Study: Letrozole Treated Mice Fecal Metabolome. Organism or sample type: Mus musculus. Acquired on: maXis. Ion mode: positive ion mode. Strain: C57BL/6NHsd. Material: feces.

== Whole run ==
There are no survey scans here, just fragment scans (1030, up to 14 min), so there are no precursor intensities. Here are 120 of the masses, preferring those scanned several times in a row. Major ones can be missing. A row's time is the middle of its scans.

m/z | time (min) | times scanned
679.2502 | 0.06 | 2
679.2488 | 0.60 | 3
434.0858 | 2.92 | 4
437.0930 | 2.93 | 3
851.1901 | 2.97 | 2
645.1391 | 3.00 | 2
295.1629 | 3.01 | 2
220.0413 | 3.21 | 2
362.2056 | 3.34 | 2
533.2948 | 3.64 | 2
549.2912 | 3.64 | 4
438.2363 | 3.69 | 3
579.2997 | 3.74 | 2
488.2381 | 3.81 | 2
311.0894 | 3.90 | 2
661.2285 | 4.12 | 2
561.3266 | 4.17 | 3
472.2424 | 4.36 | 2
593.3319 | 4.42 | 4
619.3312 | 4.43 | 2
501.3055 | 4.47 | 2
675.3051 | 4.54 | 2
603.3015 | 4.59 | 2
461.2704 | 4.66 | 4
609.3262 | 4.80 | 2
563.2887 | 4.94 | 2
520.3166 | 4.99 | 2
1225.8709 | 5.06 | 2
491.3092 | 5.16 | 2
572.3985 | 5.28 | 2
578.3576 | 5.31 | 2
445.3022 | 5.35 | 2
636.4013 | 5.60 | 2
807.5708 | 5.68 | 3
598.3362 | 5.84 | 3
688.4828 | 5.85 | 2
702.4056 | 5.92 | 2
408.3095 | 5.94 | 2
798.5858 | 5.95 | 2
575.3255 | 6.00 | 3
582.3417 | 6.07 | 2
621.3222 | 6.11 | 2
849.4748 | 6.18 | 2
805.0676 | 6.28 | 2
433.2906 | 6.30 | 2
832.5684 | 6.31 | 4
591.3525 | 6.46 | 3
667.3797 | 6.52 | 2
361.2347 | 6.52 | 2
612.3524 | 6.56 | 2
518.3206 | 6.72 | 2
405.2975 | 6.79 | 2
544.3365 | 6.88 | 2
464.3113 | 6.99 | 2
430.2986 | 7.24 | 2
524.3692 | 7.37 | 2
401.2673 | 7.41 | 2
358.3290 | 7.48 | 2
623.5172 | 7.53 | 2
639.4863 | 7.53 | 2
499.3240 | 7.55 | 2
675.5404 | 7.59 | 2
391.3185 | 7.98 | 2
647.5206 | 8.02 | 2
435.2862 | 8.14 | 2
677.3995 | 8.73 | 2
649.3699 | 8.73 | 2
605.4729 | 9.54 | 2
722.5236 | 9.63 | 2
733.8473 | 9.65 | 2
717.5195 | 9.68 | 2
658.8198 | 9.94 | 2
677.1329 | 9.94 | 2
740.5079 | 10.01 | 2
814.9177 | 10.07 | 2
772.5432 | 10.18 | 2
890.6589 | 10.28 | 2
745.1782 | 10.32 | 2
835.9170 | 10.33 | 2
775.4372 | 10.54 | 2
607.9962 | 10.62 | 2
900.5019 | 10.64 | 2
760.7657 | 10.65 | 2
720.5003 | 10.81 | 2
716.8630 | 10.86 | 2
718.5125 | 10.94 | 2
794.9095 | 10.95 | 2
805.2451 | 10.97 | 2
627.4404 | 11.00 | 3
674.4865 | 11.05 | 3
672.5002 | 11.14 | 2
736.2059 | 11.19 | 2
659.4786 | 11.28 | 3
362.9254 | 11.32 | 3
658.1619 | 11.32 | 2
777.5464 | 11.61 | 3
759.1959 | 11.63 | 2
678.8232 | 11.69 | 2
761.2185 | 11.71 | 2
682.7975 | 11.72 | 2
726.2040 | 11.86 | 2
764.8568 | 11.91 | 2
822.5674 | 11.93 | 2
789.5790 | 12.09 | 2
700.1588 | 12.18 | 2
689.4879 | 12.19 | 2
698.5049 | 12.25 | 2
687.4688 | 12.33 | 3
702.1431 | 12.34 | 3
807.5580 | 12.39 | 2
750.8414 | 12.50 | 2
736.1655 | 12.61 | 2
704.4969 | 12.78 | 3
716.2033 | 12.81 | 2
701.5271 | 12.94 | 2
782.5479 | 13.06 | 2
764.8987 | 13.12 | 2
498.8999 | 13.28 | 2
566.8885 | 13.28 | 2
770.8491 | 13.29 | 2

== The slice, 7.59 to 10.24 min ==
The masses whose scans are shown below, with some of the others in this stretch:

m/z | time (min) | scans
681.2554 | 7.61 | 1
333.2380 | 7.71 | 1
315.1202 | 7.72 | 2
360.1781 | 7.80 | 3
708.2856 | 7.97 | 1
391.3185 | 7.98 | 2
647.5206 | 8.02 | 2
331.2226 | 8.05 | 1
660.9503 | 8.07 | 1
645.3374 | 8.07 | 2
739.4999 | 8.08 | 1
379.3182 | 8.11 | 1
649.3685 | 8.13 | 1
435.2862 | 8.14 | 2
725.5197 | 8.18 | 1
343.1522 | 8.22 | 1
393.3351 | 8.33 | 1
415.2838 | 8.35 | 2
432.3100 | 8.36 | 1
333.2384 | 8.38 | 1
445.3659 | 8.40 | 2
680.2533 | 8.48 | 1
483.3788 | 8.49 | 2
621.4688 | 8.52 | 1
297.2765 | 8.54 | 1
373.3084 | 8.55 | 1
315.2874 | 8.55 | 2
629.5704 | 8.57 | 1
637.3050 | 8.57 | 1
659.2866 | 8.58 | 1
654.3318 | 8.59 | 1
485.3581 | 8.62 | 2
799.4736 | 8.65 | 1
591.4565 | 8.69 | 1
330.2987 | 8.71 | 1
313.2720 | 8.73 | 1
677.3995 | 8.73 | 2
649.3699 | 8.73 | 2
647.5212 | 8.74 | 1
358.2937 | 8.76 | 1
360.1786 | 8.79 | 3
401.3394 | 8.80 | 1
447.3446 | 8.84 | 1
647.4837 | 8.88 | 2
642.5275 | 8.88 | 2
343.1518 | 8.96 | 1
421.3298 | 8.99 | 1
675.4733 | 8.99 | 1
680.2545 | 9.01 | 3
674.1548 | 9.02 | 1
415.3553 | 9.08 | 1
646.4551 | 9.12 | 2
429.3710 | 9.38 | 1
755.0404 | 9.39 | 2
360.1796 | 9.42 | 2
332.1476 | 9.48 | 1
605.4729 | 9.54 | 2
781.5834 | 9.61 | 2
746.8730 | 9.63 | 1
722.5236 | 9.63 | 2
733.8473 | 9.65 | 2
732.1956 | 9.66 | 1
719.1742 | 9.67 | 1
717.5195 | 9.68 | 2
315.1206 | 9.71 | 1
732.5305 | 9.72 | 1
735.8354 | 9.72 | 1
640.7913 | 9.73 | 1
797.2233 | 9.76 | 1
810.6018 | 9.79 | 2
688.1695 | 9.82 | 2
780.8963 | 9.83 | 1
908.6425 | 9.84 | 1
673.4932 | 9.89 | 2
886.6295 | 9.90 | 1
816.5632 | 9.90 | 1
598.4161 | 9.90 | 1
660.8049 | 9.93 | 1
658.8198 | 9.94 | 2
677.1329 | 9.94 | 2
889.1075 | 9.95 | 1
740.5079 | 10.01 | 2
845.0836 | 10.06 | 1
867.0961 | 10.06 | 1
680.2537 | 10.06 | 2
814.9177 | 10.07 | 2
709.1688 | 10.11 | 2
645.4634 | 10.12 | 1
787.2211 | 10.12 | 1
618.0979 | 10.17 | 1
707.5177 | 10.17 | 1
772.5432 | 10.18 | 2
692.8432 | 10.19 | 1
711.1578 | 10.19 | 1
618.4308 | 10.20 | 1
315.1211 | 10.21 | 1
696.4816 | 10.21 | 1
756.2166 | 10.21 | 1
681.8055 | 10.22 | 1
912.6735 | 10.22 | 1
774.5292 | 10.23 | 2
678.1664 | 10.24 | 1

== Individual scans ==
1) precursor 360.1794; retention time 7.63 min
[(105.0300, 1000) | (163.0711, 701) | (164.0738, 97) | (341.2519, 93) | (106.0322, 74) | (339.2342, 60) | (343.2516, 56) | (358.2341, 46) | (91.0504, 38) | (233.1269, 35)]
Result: Ion formula probably C20H26NO5+. Another ion of the same compound would help confirm this. Some main peaks are unassigned, so the spectrum may be mixed.

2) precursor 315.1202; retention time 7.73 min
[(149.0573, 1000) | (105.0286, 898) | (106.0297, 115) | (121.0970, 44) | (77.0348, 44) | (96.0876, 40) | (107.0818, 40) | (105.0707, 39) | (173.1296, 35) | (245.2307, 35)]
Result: The ion is C18H19O5+. This scan alone may not settle the call. Some main peaks are unassigned, so the spectrum may be mixed.

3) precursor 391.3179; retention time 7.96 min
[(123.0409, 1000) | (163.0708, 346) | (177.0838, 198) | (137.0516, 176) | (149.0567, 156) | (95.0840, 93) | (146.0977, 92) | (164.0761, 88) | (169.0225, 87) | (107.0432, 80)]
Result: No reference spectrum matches. No confident formula. By mass alone: 95.0840 C7H11+.

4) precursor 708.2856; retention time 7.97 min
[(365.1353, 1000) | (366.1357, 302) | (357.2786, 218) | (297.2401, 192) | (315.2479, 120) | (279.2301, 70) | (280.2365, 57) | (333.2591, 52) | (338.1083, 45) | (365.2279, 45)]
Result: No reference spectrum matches. Candidate ion formulas, none certain: C31H50NO15S+, score 0.30.

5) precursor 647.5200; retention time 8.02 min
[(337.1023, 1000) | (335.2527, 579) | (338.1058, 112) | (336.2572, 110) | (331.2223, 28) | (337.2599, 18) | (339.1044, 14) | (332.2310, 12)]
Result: The ion is C38H72NaO6+.

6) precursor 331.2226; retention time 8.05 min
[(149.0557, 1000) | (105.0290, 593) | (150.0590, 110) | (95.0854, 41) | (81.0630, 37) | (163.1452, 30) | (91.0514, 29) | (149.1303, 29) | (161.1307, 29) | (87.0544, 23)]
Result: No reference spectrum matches. Candidate ion formulas, none certain: C19H32NaO3+, score 0.24.

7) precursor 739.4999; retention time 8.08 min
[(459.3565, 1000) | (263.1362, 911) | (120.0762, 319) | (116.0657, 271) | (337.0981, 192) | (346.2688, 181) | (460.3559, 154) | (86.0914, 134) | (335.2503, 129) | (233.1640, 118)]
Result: C42H67N4O7+; most likely C42H66N4O7 as [M+H]+. No structure assigned. Class: Carboxylic acids and derivatives. This scan alone may not settle the call.
Peak formulas, by exact mass: 120.0762 C3H10N3O2+; 263.1362 C14H19N2O3+; 335.2503 C16H35N2O5+; 459.3565 C33H47O+; 460.3559 C25H50NO6+

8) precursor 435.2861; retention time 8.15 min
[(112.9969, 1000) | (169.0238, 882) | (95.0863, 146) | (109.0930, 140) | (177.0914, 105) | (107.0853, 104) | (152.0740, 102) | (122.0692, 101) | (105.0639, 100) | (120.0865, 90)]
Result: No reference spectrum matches. No confident formula. By mass alone: 122.0692 C6H8N3+, 107.0853 C8H11+, 105.0639 C3H9N2O2+.

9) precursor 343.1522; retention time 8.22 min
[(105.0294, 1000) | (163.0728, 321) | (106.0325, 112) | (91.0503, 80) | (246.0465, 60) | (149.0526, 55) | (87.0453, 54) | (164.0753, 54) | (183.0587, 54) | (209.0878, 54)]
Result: The ion is C20H23O5+. Some main peaks are unassigned, so the spectrum may be mixed.

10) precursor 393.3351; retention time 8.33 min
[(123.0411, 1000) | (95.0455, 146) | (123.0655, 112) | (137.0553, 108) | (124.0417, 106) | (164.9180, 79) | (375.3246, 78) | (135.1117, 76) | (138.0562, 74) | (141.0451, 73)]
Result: Ion formula probably C25H45O3+. Some main peaks are unassigned, so the spectrum may be mixed.

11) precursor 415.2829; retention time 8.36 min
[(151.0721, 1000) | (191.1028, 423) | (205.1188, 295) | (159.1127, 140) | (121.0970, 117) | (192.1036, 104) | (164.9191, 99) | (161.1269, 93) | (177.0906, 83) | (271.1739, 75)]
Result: Ion formula probably C26H39O4+. This scan alone may not settle the call. Some main peaks are unassigned, so the spectrum may be mixed.

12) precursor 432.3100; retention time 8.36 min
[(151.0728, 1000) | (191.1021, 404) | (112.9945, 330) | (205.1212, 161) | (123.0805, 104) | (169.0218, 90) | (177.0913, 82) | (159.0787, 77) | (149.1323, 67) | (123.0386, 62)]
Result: The ion is C26H42NO4+.
Peak formulas, by exact mass: 151.0728 C9H11O2+; 159.0787 C11H11O+; 205.1212 C13H17O2+

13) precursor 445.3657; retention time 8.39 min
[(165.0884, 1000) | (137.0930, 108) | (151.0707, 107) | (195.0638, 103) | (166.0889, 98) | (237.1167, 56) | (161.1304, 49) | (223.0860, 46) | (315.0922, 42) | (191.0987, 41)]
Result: Ion formula probably C29H49O3+. Class: Prenol lipids.
Peak formulas, by exact mass: 161.1304 C12H17+; 165.0884 C10H13O2+

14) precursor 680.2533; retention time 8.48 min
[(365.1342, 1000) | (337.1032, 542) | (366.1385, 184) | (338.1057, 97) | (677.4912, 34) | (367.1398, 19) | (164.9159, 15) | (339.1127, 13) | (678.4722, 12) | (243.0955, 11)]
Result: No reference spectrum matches. Candidate ion formulas, none certain: C32H42NO15+, score 0.38.

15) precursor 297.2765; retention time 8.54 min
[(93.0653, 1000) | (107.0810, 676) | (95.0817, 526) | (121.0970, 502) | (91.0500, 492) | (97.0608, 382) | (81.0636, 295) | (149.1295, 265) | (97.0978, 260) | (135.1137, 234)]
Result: Ion formula probably C19H37O2+. This scan alone may not settle the call. Some main peaks are unassigned, so the spectrum may be mixed.

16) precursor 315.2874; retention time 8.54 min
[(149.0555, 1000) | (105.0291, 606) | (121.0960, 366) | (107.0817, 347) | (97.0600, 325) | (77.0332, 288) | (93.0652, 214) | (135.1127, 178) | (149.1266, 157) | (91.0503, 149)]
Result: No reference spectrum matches. No confident formula.

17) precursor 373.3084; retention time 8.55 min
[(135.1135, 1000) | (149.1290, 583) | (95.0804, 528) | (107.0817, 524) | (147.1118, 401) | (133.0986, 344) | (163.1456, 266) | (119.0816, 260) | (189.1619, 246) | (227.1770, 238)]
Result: Ion formula probably C25H41O2+. Some main peaks are unassigned, so the spectrum may be mixed.

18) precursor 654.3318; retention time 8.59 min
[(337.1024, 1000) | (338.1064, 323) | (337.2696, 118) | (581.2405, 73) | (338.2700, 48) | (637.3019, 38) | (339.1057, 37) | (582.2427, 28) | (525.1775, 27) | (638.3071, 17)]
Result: Ion formula probably C33H54NO8P2+.
Peak formulas, by exact mass: 337.2696 C21H37O3+
Ranked candidates for C33H50O8P2 [M+NH4]+: CC(C)(C)c1ccc(OP2(=O)OCC3(CO2)COP(=O)(Oc2ccc(C(C)(C)C)cc2C(C)(C)C)OC3)c(C(C)(C)C)c1, p=0.44; other, p=0.56

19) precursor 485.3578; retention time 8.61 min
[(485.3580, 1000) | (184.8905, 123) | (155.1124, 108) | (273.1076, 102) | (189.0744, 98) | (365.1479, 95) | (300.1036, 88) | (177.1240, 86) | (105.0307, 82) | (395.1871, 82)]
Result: Ion formula probably C29H50NaO4+. Another ion of the same compound would help confirm this.

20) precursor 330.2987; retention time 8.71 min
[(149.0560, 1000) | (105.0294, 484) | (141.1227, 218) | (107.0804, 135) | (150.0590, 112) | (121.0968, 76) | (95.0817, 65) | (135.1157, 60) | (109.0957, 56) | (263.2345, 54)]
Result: Ion formula probably C19H40NO3+. The call may need more than this one scan. Some main peaks are unassigned, so the spectrum may be mixed.

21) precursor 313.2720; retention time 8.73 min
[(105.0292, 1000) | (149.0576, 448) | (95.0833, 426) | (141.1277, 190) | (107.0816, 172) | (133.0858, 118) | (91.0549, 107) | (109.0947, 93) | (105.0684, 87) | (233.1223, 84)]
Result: Ion formula probably C19H37O3+. The call may need more than this one scan. Some main peaks are unassigned, so the spectrum may be mixed.

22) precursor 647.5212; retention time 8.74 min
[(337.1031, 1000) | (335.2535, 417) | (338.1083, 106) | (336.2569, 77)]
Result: The ion is C38H72NaO6+.

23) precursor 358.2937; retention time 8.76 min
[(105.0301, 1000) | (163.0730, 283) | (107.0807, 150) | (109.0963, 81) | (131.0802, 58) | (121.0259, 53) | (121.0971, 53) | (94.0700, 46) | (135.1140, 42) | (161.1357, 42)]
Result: Ion formula probably C20H40NO4+. The call may need more than this one scan. Some main peaks are unassigned, so the spectrum may be mixed.

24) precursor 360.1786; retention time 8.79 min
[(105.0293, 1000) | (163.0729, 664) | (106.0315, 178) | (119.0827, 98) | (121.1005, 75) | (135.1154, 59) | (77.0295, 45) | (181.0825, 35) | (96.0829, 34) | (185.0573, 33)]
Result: The ion is C20H26NO5+. This scan alone may not settle the call. Some main peaks are unassigned, so the spectrum may be mixed.

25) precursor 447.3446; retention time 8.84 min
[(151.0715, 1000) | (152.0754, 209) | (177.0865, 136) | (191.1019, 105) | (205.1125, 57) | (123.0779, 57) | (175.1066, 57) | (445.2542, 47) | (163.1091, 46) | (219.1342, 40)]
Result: The ion is C28H47O4+. This scan alone may not settle the call. Some main peaks are unassigned, so the spectrum may be mixed.

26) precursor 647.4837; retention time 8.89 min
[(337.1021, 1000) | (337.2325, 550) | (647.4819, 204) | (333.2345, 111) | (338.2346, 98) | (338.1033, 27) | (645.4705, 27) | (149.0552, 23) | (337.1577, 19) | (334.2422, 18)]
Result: Ion formula probably C37H68NaO7+. Another ion of the same compound would help confirm this.

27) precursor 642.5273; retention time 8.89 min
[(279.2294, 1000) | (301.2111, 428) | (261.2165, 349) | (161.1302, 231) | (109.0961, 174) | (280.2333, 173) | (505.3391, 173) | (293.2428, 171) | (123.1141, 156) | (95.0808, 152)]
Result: Ion formula probably C37H72NO7+.
Peak formulas, by exact mass: 161.1302 C12H17+; 279.2294 C18H31O2+; 293.2428 C19H33O2+; 301.2111 C20H29O2+

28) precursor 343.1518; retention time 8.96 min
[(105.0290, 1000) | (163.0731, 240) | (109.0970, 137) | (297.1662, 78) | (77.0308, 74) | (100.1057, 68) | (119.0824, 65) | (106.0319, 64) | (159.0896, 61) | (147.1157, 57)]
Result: The ion is C20H23O5+. Some main peaks are unassigned, so the spectrum may be mixed.

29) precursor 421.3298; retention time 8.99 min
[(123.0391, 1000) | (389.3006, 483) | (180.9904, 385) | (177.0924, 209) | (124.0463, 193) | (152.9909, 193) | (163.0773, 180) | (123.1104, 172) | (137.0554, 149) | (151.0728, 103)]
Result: Ion formula probably C26H45O4+. Some main peaks are unassigned, so the spectrum may be mixed.

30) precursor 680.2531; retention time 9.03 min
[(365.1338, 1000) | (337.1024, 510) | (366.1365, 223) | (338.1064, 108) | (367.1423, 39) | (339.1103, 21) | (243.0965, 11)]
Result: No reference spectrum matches. Candidate ion formulas, none certain: C32H42NO15+, score 0.33.

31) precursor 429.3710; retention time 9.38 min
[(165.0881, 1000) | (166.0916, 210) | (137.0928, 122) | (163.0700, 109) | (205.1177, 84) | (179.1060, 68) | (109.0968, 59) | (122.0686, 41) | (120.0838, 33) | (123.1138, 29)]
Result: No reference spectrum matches. Candidate ion formulas, none certain: C29H49O2+, score 0.11.

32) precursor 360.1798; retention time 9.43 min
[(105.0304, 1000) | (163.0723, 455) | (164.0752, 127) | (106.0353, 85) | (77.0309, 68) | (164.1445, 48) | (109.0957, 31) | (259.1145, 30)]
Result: Ion formula probably C20H26NO5+. Another ion of the same compound would help confirm this. Some main peaks are unassigned, so the spectrum may be mixed.

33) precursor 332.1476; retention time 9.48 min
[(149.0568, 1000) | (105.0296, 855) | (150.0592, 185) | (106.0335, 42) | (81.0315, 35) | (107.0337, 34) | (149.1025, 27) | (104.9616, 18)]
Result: The ion is C18H22NO5+. Another ion of the same compound would help confirm this. Some main peaks are unassigned, so the spectrum may be mixed.

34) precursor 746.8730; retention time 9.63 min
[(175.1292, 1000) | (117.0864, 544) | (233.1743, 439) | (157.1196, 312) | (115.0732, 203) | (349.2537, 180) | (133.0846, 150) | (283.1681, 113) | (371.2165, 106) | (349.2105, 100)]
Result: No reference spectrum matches. No confident formula.

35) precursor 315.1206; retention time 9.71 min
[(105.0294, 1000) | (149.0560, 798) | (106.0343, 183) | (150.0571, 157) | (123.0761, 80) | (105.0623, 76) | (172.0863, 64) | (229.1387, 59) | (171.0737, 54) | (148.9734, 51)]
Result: The ion is C18H19O5+. This scan alone may not settle the call. Some main peaks are unassigned, so the spectrum may be mixed.

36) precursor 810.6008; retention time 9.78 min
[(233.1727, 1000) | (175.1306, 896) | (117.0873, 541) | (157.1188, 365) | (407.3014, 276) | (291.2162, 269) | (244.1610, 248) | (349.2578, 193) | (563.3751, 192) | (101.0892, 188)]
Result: Ion formula probably C46H85NO8P+. This scan alone may not settle the call.
Peak formulas, by exact mass: 175.1306 C9H19O3+; 233.1727 C12H25O4+; 291.2162 C18H29NO2+•; 349.2578 C21H35NO3+•

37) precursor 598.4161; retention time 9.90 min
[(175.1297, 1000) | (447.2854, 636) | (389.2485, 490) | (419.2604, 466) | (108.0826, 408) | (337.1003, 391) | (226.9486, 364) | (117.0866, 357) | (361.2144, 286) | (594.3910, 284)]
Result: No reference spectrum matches. No confident formula.

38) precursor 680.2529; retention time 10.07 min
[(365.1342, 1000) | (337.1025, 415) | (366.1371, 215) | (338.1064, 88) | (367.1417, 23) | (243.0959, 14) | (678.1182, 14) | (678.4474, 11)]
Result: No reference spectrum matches. Candidate ion formulas, none certain: C32H42NO15+, score 0.31.

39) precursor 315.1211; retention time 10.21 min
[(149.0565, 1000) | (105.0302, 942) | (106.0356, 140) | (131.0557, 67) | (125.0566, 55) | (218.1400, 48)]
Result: The ion is C18H19O5+. This scan alone may not settle the call. Some main peaks are unassigned, so the spectrum may be mixed.

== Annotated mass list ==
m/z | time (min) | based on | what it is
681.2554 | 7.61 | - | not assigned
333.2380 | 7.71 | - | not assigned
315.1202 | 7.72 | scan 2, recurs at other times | probably C18H19O5+ (the spectrum may be mixed) (perhaps background, or a peak's tail)
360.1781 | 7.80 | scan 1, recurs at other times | tentatively C20H26NO5+ (the spectrum may be mixed) (perhaps background, or a peak's tail)
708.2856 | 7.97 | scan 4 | not assigned
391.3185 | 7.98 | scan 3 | not assigned
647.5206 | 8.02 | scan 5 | probably C38H72NaO6+
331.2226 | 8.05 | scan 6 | not assigned
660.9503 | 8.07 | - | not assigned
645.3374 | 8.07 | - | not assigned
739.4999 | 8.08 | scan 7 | probably C42H66N4O7 [M+H]+
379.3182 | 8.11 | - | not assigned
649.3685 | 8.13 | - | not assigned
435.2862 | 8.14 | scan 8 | not assigned
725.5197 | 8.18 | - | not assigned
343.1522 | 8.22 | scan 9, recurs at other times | probably C20H23O5+ (the spectrum may be mixed) (perhaps background, or a peak's tail)
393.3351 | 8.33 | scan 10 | tentatively C25H45O3+ (the spectrum may be mixed)
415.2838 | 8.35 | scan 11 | tentatively C26H39O4+ (the spectrum may be mixed)
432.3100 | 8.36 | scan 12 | C26H42NO4+
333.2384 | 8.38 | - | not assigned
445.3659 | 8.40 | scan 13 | tentatively C29H49O3+
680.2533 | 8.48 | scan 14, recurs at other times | not assigned (perhaps background, or a peak's tail)
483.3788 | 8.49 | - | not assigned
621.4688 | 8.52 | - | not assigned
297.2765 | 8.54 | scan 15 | tentatively C19H37O2+ (the spectrum may be mixed)
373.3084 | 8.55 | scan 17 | tentatively C25H41O2+ (the spectrum may be mixed)
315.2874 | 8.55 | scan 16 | not assigned
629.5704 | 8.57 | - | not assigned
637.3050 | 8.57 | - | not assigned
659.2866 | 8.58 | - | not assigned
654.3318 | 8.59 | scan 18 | tentatively C33H54NO8P2+
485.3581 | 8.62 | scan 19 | tentatively C29H50NaO4+
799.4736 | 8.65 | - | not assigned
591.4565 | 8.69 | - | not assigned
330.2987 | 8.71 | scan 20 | tentatively C19H40NO3+ (the spectrum may be mixed)
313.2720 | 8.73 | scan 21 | tentatively C19H37O3+ (the spectrum may be mixed)
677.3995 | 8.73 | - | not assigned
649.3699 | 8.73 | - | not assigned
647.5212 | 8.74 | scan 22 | probably C38H72NaO6+
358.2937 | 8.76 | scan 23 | tentatively C20H40NO4+ (the spectrum may be mixed)
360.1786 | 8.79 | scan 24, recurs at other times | probably C20H26NO5+ (the spectrum may be mixed) (perhaps background, or a peak's tail)
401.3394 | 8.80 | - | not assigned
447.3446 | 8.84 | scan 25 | probably C28H47O4+ (the spectrum may be mixed)
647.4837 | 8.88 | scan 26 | tentatively C37H68NaO7+
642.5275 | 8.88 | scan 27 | tentatively C37H72NO7+
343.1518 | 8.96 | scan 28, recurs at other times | probably C20H23O5+ (the spectrum may be mixed) (perhaps background, or a peak's tail)
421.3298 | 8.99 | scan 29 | tentatively C26H45O4+ (the spectrum may be mixed)
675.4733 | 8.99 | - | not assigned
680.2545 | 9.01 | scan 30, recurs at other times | not assigned (perhaps background, or a peak's tail)
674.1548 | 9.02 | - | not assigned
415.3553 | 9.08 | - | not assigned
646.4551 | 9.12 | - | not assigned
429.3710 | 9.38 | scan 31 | not assigned
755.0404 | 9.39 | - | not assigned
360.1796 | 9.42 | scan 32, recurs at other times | tentatively C20H26NO5+ (the spectrum may be mixed) (perhaps background, or a peak's tail)
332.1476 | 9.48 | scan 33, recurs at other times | probably C18H22NO5+ (the spectrum may be mixed) (perhaps background, or a peak's tail)
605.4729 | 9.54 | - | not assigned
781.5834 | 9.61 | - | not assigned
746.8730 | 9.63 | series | probably an ethoxylated polymer, one of a series 44.026 Da apart in neutral mass
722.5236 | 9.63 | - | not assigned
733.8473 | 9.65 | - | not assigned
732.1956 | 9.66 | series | probably an ethoxylated polymer, one of a series 44.026 Da apart in neutral mass
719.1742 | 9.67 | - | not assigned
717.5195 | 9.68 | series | probably an ethoxylated polymer, one of a series 44.026 Da apart in neutral mass
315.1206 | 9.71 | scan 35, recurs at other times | probably C18H19O5+ (the spectrum may be mixed) (perhaps background, or a peak's tail)
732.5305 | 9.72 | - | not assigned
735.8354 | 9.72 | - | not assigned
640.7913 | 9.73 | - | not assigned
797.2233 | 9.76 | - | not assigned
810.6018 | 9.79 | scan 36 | tentatively C46H85NO8P+
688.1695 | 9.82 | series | probably an ethoxylated polymer, one of a series 44.026 Da apart in neutral mass
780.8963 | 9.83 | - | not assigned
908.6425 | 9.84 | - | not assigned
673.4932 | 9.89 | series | probably an ethoxylated polymer, one of a series 44.026 Da apart in neutral mass
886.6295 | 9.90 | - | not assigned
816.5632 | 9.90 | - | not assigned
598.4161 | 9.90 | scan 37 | not assigned
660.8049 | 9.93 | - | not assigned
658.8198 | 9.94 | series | probably an ethoxylated polymer, one of a series 44.026 Da apart in neutral mass
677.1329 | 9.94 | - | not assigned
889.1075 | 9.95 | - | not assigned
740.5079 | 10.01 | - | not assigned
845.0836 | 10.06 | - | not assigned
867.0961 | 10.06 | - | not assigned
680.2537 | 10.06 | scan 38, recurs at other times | not assigned (perhaps background, or a peak's tail)
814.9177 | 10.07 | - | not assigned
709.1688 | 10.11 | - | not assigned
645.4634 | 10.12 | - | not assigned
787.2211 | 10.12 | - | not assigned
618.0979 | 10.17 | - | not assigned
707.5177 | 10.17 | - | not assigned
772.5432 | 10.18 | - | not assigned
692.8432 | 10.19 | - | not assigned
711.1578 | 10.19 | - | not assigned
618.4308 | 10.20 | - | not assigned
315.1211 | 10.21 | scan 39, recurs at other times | probably C18H19O5+ (the spectrum may be mixed) (perhaps background, or a peak's tail)
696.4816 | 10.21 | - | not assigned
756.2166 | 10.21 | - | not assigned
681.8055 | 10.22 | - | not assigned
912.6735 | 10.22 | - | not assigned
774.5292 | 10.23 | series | probably an ethoxylated polymer, one of a series 44.026 Da apart in neutral mass
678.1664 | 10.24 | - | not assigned